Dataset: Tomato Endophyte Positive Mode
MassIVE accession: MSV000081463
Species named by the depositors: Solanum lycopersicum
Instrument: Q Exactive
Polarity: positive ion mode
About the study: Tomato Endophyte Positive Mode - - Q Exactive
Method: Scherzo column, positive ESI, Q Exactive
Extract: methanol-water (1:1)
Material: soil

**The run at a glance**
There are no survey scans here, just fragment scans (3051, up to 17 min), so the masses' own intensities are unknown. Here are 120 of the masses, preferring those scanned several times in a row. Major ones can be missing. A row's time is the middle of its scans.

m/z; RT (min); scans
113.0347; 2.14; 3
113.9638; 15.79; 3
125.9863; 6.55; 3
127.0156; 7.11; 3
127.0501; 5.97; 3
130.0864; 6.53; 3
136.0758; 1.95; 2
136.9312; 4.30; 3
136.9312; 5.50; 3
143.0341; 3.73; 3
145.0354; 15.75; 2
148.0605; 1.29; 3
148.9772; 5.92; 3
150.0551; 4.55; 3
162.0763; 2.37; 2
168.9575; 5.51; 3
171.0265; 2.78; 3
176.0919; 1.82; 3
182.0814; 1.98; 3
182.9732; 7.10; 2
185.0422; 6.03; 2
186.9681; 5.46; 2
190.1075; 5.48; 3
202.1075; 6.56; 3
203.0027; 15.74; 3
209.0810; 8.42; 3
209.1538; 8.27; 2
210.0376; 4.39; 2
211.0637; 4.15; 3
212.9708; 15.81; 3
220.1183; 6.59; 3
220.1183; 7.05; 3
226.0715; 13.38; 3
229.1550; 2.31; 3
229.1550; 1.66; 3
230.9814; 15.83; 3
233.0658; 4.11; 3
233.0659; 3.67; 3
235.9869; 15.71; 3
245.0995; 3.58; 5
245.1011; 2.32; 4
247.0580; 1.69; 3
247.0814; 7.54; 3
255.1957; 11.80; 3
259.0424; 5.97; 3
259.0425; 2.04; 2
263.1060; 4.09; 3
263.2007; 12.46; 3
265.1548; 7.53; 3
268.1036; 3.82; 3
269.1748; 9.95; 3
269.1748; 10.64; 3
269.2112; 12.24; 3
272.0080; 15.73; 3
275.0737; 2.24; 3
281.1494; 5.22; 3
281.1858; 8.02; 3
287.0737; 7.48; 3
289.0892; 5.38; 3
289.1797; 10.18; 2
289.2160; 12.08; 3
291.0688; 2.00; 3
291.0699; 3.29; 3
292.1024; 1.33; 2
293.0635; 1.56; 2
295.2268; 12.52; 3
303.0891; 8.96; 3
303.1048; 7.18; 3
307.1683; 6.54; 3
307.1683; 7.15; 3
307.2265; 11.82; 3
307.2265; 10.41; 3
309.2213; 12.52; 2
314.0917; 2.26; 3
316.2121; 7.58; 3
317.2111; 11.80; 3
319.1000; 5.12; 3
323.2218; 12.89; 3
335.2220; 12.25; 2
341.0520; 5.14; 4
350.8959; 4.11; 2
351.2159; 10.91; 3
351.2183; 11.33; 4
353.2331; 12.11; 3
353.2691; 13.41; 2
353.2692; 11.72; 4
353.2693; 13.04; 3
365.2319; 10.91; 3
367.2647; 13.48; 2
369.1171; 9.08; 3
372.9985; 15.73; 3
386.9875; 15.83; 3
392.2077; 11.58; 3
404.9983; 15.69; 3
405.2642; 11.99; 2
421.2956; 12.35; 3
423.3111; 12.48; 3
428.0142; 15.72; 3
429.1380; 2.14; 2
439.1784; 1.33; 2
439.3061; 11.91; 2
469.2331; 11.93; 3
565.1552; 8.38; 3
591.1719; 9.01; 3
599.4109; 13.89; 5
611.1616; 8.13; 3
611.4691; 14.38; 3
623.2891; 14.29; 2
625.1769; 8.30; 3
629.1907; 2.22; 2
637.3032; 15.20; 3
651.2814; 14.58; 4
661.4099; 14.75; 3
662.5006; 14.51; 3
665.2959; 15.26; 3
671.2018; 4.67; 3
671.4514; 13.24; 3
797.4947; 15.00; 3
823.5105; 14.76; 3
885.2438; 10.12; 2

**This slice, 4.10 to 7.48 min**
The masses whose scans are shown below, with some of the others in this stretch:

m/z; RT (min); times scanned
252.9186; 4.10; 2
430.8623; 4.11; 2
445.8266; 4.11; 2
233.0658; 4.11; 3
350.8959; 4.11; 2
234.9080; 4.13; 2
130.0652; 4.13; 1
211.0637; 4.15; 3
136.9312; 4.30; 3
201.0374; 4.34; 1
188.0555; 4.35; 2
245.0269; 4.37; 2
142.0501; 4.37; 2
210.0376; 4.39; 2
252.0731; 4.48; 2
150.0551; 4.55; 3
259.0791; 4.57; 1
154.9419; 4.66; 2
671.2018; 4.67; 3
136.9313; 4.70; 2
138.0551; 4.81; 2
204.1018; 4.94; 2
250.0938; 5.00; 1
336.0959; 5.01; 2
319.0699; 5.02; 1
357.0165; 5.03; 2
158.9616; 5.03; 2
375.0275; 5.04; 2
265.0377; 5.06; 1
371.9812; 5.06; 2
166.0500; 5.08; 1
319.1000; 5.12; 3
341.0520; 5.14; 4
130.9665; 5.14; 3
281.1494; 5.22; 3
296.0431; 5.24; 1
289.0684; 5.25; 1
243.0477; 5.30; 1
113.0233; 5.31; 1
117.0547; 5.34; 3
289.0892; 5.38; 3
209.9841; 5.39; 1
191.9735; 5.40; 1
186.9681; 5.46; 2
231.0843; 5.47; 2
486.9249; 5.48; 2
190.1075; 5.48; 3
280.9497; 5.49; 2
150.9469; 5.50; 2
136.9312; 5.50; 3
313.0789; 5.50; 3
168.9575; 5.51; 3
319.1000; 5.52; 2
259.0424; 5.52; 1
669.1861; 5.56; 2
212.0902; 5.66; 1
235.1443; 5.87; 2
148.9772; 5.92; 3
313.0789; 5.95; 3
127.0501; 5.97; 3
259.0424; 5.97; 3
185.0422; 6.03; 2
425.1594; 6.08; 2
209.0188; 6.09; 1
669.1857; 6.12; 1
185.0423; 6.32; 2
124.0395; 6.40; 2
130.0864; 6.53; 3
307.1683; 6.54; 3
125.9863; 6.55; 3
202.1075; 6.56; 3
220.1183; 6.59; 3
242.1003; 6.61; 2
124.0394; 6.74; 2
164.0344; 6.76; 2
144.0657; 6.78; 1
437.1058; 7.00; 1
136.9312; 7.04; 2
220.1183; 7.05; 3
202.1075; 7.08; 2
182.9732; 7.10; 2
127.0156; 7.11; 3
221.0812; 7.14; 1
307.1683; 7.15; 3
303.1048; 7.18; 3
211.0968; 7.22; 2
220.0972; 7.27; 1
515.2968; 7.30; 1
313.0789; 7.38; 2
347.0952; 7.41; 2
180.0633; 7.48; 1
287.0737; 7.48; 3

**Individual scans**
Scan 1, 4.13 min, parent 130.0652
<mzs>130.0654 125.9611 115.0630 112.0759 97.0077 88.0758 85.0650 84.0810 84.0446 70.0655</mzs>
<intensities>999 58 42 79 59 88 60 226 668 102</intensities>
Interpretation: Tentative composition C9H8N+. Possibly formed in the source.

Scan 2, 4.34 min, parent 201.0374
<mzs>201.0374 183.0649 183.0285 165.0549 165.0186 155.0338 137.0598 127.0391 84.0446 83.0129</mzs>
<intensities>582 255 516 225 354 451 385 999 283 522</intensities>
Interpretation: C6H10NaO6+; most likely C6H10O6 as [M+Na]+. No structure assigned.

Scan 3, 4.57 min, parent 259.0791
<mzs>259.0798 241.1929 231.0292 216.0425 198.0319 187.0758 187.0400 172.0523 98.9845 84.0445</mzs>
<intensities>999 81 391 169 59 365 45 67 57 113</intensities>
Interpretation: Low-mass fragments fit 84.0445 C4H6NO+.

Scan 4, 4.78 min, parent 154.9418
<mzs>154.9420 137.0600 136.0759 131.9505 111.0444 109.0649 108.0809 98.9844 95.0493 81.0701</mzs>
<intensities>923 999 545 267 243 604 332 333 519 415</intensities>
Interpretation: Not annotated.

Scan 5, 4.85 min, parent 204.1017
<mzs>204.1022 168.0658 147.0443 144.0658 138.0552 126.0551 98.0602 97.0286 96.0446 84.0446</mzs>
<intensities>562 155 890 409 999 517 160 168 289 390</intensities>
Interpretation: Tentatively N-cyclopropyl-3-(4-hydroxyphenyl)prop-2-enamide, O=C(C=Cc1ccc(O)cc1)NC1CC1 (C12H13NO2, [M+H]+). Confidence 0.53.
Assigned peaks: 204.1022 precursor; 147.0443 C9H7O2+ loss of C3H7N; 138.0552 C7H8NO2+ loss of C5H6; 126.0551 C6H8NO2+ loss of C6H6; 98.0602 C5H8NO+; 97.0286 C5H5O2+; 96.0446 C5H6NO+; 84.0446 C4H6NO+
Chance of each structure: 0.53 N-cyclopropyl-3-(4-hydroxyphenyl)prop-2-enamide, O=C(C=Cc1ccc(O)cc1)NC1CC1 as [M+H]+; 0.08 3-(4-hydroxyphenyl)-N-[(2R)-2-hydroxypropyl]prop-2-enamide, CC(O)CNC(=O)C=Cc1ccc(O)cc1 as [M+H-H2O]+; 0.39 not listed

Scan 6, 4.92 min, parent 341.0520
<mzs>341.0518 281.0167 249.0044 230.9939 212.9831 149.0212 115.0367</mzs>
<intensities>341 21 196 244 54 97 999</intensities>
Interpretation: Likely O=S(=O)(O)CC1OC(OCC(O)CO)C(O)C(O)C1O or a close isomer (C9H18O10S, [M+Na]+). Confidence 0.71.
Assigned peaks: 341.0518 precursor; 249.0044 C6H10NaO7S+ loss of C3H8O3; 115.0367 C3H8NaO3+

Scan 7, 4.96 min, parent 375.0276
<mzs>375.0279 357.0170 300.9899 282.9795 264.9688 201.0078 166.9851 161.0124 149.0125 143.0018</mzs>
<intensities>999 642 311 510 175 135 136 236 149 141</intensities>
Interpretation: Likely metal adduct ion. Confidence 0.81.

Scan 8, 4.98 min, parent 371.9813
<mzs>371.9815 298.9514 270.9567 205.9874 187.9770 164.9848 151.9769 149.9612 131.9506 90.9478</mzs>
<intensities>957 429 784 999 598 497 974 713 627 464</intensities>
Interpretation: Likely inorganic or metal-containing ion. Confidence 0.80.

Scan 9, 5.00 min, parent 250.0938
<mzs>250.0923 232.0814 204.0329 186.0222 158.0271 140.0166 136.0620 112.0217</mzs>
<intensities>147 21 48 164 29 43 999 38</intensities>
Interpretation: The ion is C10H12N5O3+. Confidence 1.00.
Assigned peaks: 250.0923 precursor; 136.0620 C5H6N5+

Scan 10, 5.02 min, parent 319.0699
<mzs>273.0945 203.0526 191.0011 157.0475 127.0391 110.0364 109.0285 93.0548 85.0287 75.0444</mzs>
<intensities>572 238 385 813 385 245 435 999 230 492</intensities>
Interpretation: [M+H]+ of C9H18O10S; a weak lead is O=S(=O)(O)CC1OC(OCC(O)CO)C(O)C(O)C1O or something close to it. Confidence 0.52.
Assigned peaks: 191.0011 C6H7O5S+; 127.0391 C6H7O3+; 110.0364 C6H6O2+•; 109.0285 C6H5O2+; 93.0548 C3H9O3+; 85.0287 C4H5O2+; 75.0444 C3H7O2+

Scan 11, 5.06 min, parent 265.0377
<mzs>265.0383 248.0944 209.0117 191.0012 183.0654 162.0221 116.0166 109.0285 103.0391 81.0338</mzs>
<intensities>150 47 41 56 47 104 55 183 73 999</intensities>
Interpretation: Tentative composition C9H13O7S+. Confidence 0.66.
Assigned peaks: 265.0383 precursor; 209.0117 C6H9O6S+ loss of C3H4O; 191.0012 C6H7O5S+ loss of C3H6O2; 183.0654 C9H11O4+ loss of H2O3S; 109.0285 C6H5O2+; 103.0391 C4H7O3+; 81.0338 C5H5O+

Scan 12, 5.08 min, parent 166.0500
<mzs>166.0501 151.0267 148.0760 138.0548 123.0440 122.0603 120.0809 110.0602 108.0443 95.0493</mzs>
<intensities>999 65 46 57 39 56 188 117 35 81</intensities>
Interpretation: C8H8NO3+; most likely C8H7NO3 as [M+H]+. No structure assigned. Confidence 0.87.
Assigned peaks: 166.0501 precursor; 151.0267 C7H5NO3+•; 138.0548 C7H8NO2+ loss of CO; 123.0440 C7H7O2+ loss of HNCO; 122.0603 C7H8NO+ loss of CO2; 110.0602 C6H8NO+ loss of C2O2; 108.0443 C6H6NO+ loss of C2H2O2; 95.0493 C6H7O+ loss of C2HNO2
Chance of each structure for C8H7NO3 [M+H]+: 0.45 Coixol, COc1ccc2nc(O)oc2c1; 0.11 5-methoxy-3H-1,3-benzoxazol-2-one, COc1ccc2oc(=O)[nH]c2c1; 0.44 not listed

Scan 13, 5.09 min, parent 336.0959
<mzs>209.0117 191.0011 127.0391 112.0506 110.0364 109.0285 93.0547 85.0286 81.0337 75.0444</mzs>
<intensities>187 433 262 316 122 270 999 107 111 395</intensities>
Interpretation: Elutes with scan 10, and the two masses fit one molecule, C9H18O10S, as [M+H]+ there and [M+NH4]+ here. [M+NH4]+ of C9H18O10S; a weak lead is O=S(=O)(O)CC1OC(OCC(O)CO)C(O)C(O)C1O or something close to it. Confidence 0.67.
Assigned peaks: 209.0117 C6H9O6S+; 191.0011 C6H7O5S+; 127.0391 C6H7O3+; 110.0364 C6H6O2+•; 109.0285 C6H5O2+; 93.0547 C3H9O3+; 85.0286 C4H5O2+; 81.0337 C5H5O+; 75.0444 C3H7O2+

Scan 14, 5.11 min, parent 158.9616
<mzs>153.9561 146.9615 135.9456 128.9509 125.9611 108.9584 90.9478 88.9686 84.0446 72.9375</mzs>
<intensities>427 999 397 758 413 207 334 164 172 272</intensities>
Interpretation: Likely salt cluster ion. Confidence 0.80.

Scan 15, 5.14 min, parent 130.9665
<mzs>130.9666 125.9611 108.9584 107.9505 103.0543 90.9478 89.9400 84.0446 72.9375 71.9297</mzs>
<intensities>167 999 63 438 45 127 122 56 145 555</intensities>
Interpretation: Likely inorganic or metal-containing ion. Confidence 0.80.

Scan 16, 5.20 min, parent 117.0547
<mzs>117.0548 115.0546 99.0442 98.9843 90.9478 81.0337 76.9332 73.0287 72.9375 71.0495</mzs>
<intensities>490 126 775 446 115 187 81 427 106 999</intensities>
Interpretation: C5H9O3+; most likely C5H8O3 as [M+H]+. No structure assigned. Confidence 0.73.
Assigned peaks: 117.0548 precursor; 99.0442 C5H7O2+ loss of H2O; 81.0337 C5H5O+ loss of 2 H2O; 73.0287 C3H5O2+ loss of C2H4O; 71.0495 C4H7O+ loss of CH2O2

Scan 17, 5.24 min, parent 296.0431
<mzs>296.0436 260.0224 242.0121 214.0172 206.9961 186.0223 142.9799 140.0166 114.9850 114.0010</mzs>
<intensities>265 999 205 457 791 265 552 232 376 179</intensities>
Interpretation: C9H14NO8S+; most likely C9H13NO8S as [M+H]+. No structure assigned. Confidence 0.83.
Assigned peaks: 296.0436 precursor; 260.0224 C9H10NO6S+ loss of 2 H2O; 242.0121 C9H8NO5S+ loss of 3 H2O; 214.0172 C8H8NO4S+; 206.9961 C6H7O6S+ loss of C3H7NO2; 186.0223 C7H8NO3S+; 142.9799 C5H3O3S+; 140.0166 C6H6NOS+; 114.9850 C4H3O2S+; 114.0010 C4H4NOS+
Chance of each structure for C9H13NO8S [M+H]+: 0.21 NC(CSC(C(=O)O)C(CC(=O)O)C(=O)O)C(=O)O (in silico); 0.79 not listed

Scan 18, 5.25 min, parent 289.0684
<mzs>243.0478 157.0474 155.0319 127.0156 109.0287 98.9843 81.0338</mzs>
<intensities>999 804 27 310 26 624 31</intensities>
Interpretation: The ion is C8H18O9P+. Much of the strong signal is not assigned to this ion.

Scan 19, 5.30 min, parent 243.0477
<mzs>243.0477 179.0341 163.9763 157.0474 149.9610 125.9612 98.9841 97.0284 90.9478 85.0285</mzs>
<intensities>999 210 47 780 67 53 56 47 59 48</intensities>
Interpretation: C8H12NaO7+; most likely C8H12O7 as [M+Na]+. No structure assigned. Confidence 0.73.
Assigned peaks: 243.0477 precursor; 157.0474 C5H10NaO4+ loss of C3H2O3; 97.0284 C5H5O2+; 85.0285 C4H5O2+

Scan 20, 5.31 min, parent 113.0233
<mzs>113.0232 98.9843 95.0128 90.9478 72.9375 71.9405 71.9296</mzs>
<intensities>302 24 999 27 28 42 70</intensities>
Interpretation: [M+H]+ of C5H4O3; a weak lead is 2-Furoic acid, O=C(O)c1ccco1 or something close to it. Confidence 0.53.
Assigned peaks: 113.0232 precursor; 95.0128 C5H3O2+ loss of H2O
Chance of each structure for C5H4O3 [M+H]+: 0.42 2-Furoic acid, O=C(O)c1ccco1; 0.03 3-Furoic acid, O=C(O)c1ccoc1; 0.55 not listed

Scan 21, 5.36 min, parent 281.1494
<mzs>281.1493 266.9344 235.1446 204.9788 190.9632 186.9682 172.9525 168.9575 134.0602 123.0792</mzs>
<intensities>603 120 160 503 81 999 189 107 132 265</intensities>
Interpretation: Tentative composition C14H21N2O4+. A better scan would help confirm this. Much of the strong signal is not assigned to this ion.

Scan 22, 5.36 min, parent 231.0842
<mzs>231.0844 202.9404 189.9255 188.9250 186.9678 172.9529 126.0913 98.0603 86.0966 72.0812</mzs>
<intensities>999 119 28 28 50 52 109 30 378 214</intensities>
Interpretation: Low-mass fragments fit 126.0913 C7H12NO+, 98.0603 C5H8NO+, 72.0812 C4H10N+.

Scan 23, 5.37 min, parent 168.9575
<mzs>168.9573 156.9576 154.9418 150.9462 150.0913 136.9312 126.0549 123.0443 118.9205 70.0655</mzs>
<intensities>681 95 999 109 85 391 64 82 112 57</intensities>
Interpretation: Likely metal adduct ion. Confidence 0.84.

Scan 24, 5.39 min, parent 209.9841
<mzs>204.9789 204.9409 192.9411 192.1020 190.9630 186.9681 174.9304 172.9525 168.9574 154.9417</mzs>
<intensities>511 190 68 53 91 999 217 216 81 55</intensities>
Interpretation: Likely inorganic or metal-containing ion. Confidence 0.80.

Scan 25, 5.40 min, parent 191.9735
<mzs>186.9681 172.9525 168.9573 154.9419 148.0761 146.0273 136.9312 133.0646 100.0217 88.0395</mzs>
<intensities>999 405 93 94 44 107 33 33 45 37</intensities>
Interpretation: Likely inorganic or metal-containing ion. Confidence 0.80.

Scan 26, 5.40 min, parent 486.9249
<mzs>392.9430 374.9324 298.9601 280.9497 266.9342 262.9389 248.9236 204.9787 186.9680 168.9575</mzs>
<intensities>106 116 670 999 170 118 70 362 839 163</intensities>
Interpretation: Likely inorganic or metal-containing ion. Confidence 0.80.

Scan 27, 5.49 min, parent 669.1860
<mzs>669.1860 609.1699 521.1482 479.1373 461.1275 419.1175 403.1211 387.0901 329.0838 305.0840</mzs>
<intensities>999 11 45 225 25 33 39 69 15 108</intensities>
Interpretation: C24H38NaO20+; most likely C24H38O20 as [M+Na]+. No structure assigned. Confidence 0.84. Likely class: Organooxygen compounds.
Assigned peaks: 669.1860 precursor; 521.1482 C19H30NaO15+; 479.1373 C17H28NaO14+; 461.1275 C17H26NaO13+; 403.1211 C15H24NaO11+; 387.0901 C14H20NaO11+; 329.0838 C12H18NaO9+; 305.0840 C10H18NaO9+

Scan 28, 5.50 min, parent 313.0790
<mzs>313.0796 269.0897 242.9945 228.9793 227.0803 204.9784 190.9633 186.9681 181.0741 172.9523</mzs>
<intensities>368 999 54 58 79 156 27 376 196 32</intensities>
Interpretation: Tentatively Malonyltryptophan, O=C(O)CC(=O)NC(Cc1c[nH]c2ccccc12)C(=O)O (C14H14N2O5, [M+Na]+). Another ion of the same compound would help confirm this. Confidence 0.50.
Assigned peaks: 313.0796 precursor; 269.0897 C13H14N2NaO3+ loss of CO2; 227.0803 C11H12N2NaO2+ loss of C3H2O3; 181.0741 C10H10N2Na+

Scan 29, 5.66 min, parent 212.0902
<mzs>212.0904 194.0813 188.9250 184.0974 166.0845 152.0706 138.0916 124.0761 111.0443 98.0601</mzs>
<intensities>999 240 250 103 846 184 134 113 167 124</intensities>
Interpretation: C8H15NNaO4+; most likely C8H15NO4 as [M+Na]+. No structure assigned. A better scan would help confirm this. Confidence 0.71.
Assigned peaks: 212.0904 precursor; 166.0845 C7H13NNaO2+ loss of CH2O2; 152.0706 C8H10NO2+; 138.0916 C8H12NO+; 124.0761 C7H10NO+; 111.0443 C6H7O2+; 98.0601 C5H8NO+

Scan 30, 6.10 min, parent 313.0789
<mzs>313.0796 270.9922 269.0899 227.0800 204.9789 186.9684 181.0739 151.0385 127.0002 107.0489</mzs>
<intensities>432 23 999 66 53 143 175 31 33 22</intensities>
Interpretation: Likely Malonyltryptophan, O=C(O)CC(=O)NC(Cc1c[nH]c2ccccc12)C(=O)O or a close isomer (C14H14N2O5, [M+Na]+). Confidence 0.78.
Assigned peaks: 313.0796 precursor; 269.0899 C13H14N2NaO3+ loss of CO2; 227.0800 C11H12N2NaO2+ loss of C3H2O3; 181.0739 C10H10N2Na+
Chance of each structure for C14H14N2O5 [M+Na]+: 0.30 Malonyltryptophan, O=C(O)CC(=O)NC(Cc1c[nH]c2ccccc12)C(=O)O; 0.70 not listed

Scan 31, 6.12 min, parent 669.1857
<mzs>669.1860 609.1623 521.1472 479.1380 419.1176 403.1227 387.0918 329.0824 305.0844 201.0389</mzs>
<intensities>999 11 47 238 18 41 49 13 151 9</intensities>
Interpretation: C24H38NaO20+; most likely C24H38O20 as [M+Na]+. No structure assigned. Confidence 0.84. Likely class: Organooxygen compounds.
Assigned peaks: 669.1860 precursor; 609.1623 C22H34NaO18+ loss of C2H4O2; 521.1472 C19H30NaO15+; 479.1380 C17H28NaO14+; 329.0824 C21H13O4+; 305.0844 C10H18NaO9+

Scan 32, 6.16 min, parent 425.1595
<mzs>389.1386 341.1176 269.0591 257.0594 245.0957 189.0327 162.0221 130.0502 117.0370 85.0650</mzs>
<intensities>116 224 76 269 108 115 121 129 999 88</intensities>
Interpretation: Candidate ion formulas, none certain: C16H29N2O9S+, score 0.37. Precursor loses 2 H2O to 389.1386, C6H12O6 to 245.0957. Low-mass fragments fit 130.0502 C5H8NO3+, 85.0650 C5H9O+.

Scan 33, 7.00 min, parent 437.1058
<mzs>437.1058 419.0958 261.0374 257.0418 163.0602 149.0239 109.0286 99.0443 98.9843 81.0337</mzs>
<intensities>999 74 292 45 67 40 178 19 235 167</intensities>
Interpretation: Candidate ion formulas, none certain: C18H22NaO11+, score 0.50; C13H26O14P+, score 0.49. Top candidate: [M+Na]+ of C18H22O11. If C18H22NaO11+: fragment formulas: 419.0958 C18H20NaO10+, 261.0374 C11H10NaO6+, 257.0418 C12H10NaO5+, 163.0602 C6H11O5+, 149.0239 C8H5O3+, 109.0286 C6H5O2+, 99.0443 C5H7O2+, 81.0337 C5H5O+. Precursor loses H2O to 419.0958, C6H12O6 to 257.0418.

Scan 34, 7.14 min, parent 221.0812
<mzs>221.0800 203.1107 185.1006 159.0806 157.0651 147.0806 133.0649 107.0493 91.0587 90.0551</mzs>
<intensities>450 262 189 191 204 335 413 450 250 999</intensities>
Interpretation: C12H13O4+; most likely C12H12O4 as [M+H]+. No structure assigned.

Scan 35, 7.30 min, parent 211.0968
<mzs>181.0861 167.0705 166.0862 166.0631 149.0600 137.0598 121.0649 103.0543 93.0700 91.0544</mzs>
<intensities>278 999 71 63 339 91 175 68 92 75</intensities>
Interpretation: The ion is C11H15O4+. A better scan would help confirm this. Confidence 0.98.
Assigned peaks: 181.0861 C10H13O3+ loss of CH2O; 167.0705 C9H11O3+ loss of C2H4O; 149.0600 C9H9O2+ loss of C2H6O2; 137.0598 C8H9O2+ loss of C3H6O2; 121.0649 C8H9O+ loss of C3H6O3; 103.0543 C8H7+; 93.0700 C7H9+; 91.0544 C7H7+

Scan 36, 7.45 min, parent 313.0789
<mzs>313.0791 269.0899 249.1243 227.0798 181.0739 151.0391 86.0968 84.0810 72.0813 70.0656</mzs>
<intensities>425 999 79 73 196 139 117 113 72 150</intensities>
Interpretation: Likely Malonyltryptophan, O=C(O)CC(=O)NC(Cc1c[nH]c2ccccc12)C(=O)O or a close isomer (C14H14N2O5, [M+Na]+). Confidence 0.72.
Assigned peaks: 313.0791 precursor; 269.0899 C13H14N2NaO3+ loss of CO2; 227.0798 C11H12N2NaO2+ loss of C3H2O3; 181.0739 C10H10N2Na+; 151.0391 C8H7O3+; 84.0810 C5H10N+; 72.0813 C4H10N+; 70.0656 C4H8N+
Chance of each structure for C14H14N2O5 [M+Na]+: 0.28 Malonyltryptophan, O=C(O)CC(=O)NC(Cc1c[nH]c2ccccc12)C(=O)O; 0.72 not listed

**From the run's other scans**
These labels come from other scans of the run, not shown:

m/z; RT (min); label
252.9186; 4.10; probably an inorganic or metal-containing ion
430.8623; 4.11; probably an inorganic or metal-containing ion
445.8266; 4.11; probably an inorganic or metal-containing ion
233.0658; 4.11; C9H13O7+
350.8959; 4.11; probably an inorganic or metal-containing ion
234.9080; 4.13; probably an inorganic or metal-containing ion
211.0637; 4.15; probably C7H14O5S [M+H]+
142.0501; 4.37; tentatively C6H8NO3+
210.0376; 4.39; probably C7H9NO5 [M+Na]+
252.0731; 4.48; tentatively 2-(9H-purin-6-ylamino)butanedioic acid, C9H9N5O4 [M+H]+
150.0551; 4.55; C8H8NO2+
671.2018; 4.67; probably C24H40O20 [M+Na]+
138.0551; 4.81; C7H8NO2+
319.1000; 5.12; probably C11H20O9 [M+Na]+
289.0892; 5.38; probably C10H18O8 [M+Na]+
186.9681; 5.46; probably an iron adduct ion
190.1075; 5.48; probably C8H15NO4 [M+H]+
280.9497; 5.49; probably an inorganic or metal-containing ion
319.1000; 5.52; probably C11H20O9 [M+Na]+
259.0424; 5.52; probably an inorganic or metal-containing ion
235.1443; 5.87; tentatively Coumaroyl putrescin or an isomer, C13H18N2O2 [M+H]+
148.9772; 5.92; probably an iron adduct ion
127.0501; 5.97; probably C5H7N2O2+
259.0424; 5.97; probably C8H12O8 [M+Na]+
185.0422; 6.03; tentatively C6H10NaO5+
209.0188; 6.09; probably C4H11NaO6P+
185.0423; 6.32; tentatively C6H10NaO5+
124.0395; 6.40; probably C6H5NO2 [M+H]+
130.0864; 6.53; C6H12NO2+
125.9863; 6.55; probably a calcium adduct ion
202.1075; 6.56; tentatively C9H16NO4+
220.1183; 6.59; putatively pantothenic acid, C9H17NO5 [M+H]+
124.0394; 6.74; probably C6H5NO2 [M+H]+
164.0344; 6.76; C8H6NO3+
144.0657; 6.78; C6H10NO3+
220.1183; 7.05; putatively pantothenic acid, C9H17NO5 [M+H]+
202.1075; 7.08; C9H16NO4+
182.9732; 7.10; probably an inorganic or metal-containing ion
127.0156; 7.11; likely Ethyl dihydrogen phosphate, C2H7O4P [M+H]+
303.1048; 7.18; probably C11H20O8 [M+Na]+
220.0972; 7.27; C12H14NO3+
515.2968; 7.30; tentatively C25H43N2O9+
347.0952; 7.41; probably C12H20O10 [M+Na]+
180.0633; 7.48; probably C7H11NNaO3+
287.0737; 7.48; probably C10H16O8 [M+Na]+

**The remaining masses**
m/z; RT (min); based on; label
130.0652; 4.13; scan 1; tentatively C9H8N+
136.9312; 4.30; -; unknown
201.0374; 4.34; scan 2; probably C6H10O6 [M+Na]+
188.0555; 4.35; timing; probably [M+H]+ of the molecule that gives 210.0376 (C7H9NO5)
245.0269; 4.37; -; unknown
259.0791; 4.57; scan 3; unknown
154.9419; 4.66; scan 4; unknown
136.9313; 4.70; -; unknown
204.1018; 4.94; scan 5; tentatively N-cyclopropyl-3-(4-hydroxyphenyl)prop-2-enamide, C12H13NO2 [M+H]+
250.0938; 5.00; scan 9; C10H12N5O3+
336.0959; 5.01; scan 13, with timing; probably [M+NH4]+ of the molecule that gives 319.0699 (tentatively O=S(=O)(O)CC1OC(OCC(O)CO)C(O)C(O)C1O or an isomer)
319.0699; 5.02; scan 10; tentatively O=S(=O)(O)CC1OC(OCC(O)CO)C(O)C(O)C1O or an isomer, C9H18O10S [M+H]+
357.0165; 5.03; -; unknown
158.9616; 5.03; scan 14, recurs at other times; probably a salt cluster ion (perhaps background, or a peak's tail)
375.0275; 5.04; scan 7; probably a metal adduct ion
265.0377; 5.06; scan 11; tentatively C9H13O7S+
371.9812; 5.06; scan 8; probably an inorganic or metal-containing ion
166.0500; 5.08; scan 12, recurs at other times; probably C8H7NO3 [M+H]+ (perhaps background, or a peak's tail)
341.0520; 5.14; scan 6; likely O=S(=O)(O)CC1OC(OCC(O)CO)C(O)C(O)C1O or an isomer, C9H18O10S [M+Na]+
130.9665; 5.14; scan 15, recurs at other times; probably an inorganic or metal-containing ion (perhaps background, or a peak's tail)
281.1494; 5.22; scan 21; tentatively C14H21N2O4+ (the spectrum may be mixed)
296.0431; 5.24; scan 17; probably C9H13NO8S [M+H]+
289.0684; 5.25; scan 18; probably C8H18O9P+ (the spectrum may be mixed)
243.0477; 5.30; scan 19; probably C8H12O7 [M+Na]+
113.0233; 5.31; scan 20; tentatively 2-Furoic acid or an isomer, C5H4O3 [M+H]+
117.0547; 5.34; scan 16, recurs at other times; probably C5H8O3 [M+H]+ (perhaps background, or a peak's tail)
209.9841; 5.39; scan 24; probably an inorganic or metal-containing ion
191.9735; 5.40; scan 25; probably an inorganic or metal-containing ion
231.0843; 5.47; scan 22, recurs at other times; unknown (perhaps background, or a peak's tail)
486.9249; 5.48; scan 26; probably an inorganic or metal-containing ion
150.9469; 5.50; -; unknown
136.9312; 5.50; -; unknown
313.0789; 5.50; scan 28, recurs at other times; tentatively Malonyltryptophan, C14H14N2O5 [M+Na]+ (perhaps background, or a peak's tail)
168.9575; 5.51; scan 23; probably a metal adduct ion
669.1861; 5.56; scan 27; probably C24H38O20 [M+Na]+
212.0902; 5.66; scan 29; probably C8H15NO4 [M+Na]+
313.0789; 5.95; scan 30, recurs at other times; likely Malonyltryptophan or an isomer, C14H14N2O5 [M+Na]+ (perhaps background, or a peak's tail)
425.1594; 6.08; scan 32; unknown
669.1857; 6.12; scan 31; probably C24H38O20 [M+Na]+
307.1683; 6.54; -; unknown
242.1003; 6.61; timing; probably [M+Na]+ of the molecule that gives 220.1183 (putatively pantothenic acid)
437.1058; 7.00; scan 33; unknown
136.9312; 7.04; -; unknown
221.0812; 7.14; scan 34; probably C12H12O4 [M+H]+
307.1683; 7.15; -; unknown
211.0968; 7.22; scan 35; probably C11H15O4+
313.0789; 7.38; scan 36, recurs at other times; likely Malonyltryptophan or an isomer, C14H14N2O5 [M+Na]+ (perhaps background, or a peak's tail)

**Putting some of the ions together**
- At 4.39 min, 2 masses probably come from one molecule, C7H9NO5: 210.0376 [M+Na]+ and 188.0555 [M+H]+.
- At 5.02 min, 2 masses probably come from one molecule, tentatively O=S(=O)(O)CC1OC(OCC(O)CO)C(O)C(O)C1O or an isomer (C9H18O10S): 319.0699 [M+H]+ and 336.0959 [M+NH4]+.
- At 6.59 min, 2 masses probably come from one molecule, putatively pantothenic acid (C9H17NO5): 220.1183 [M+H]+ and 242.1003 [M+Na]+.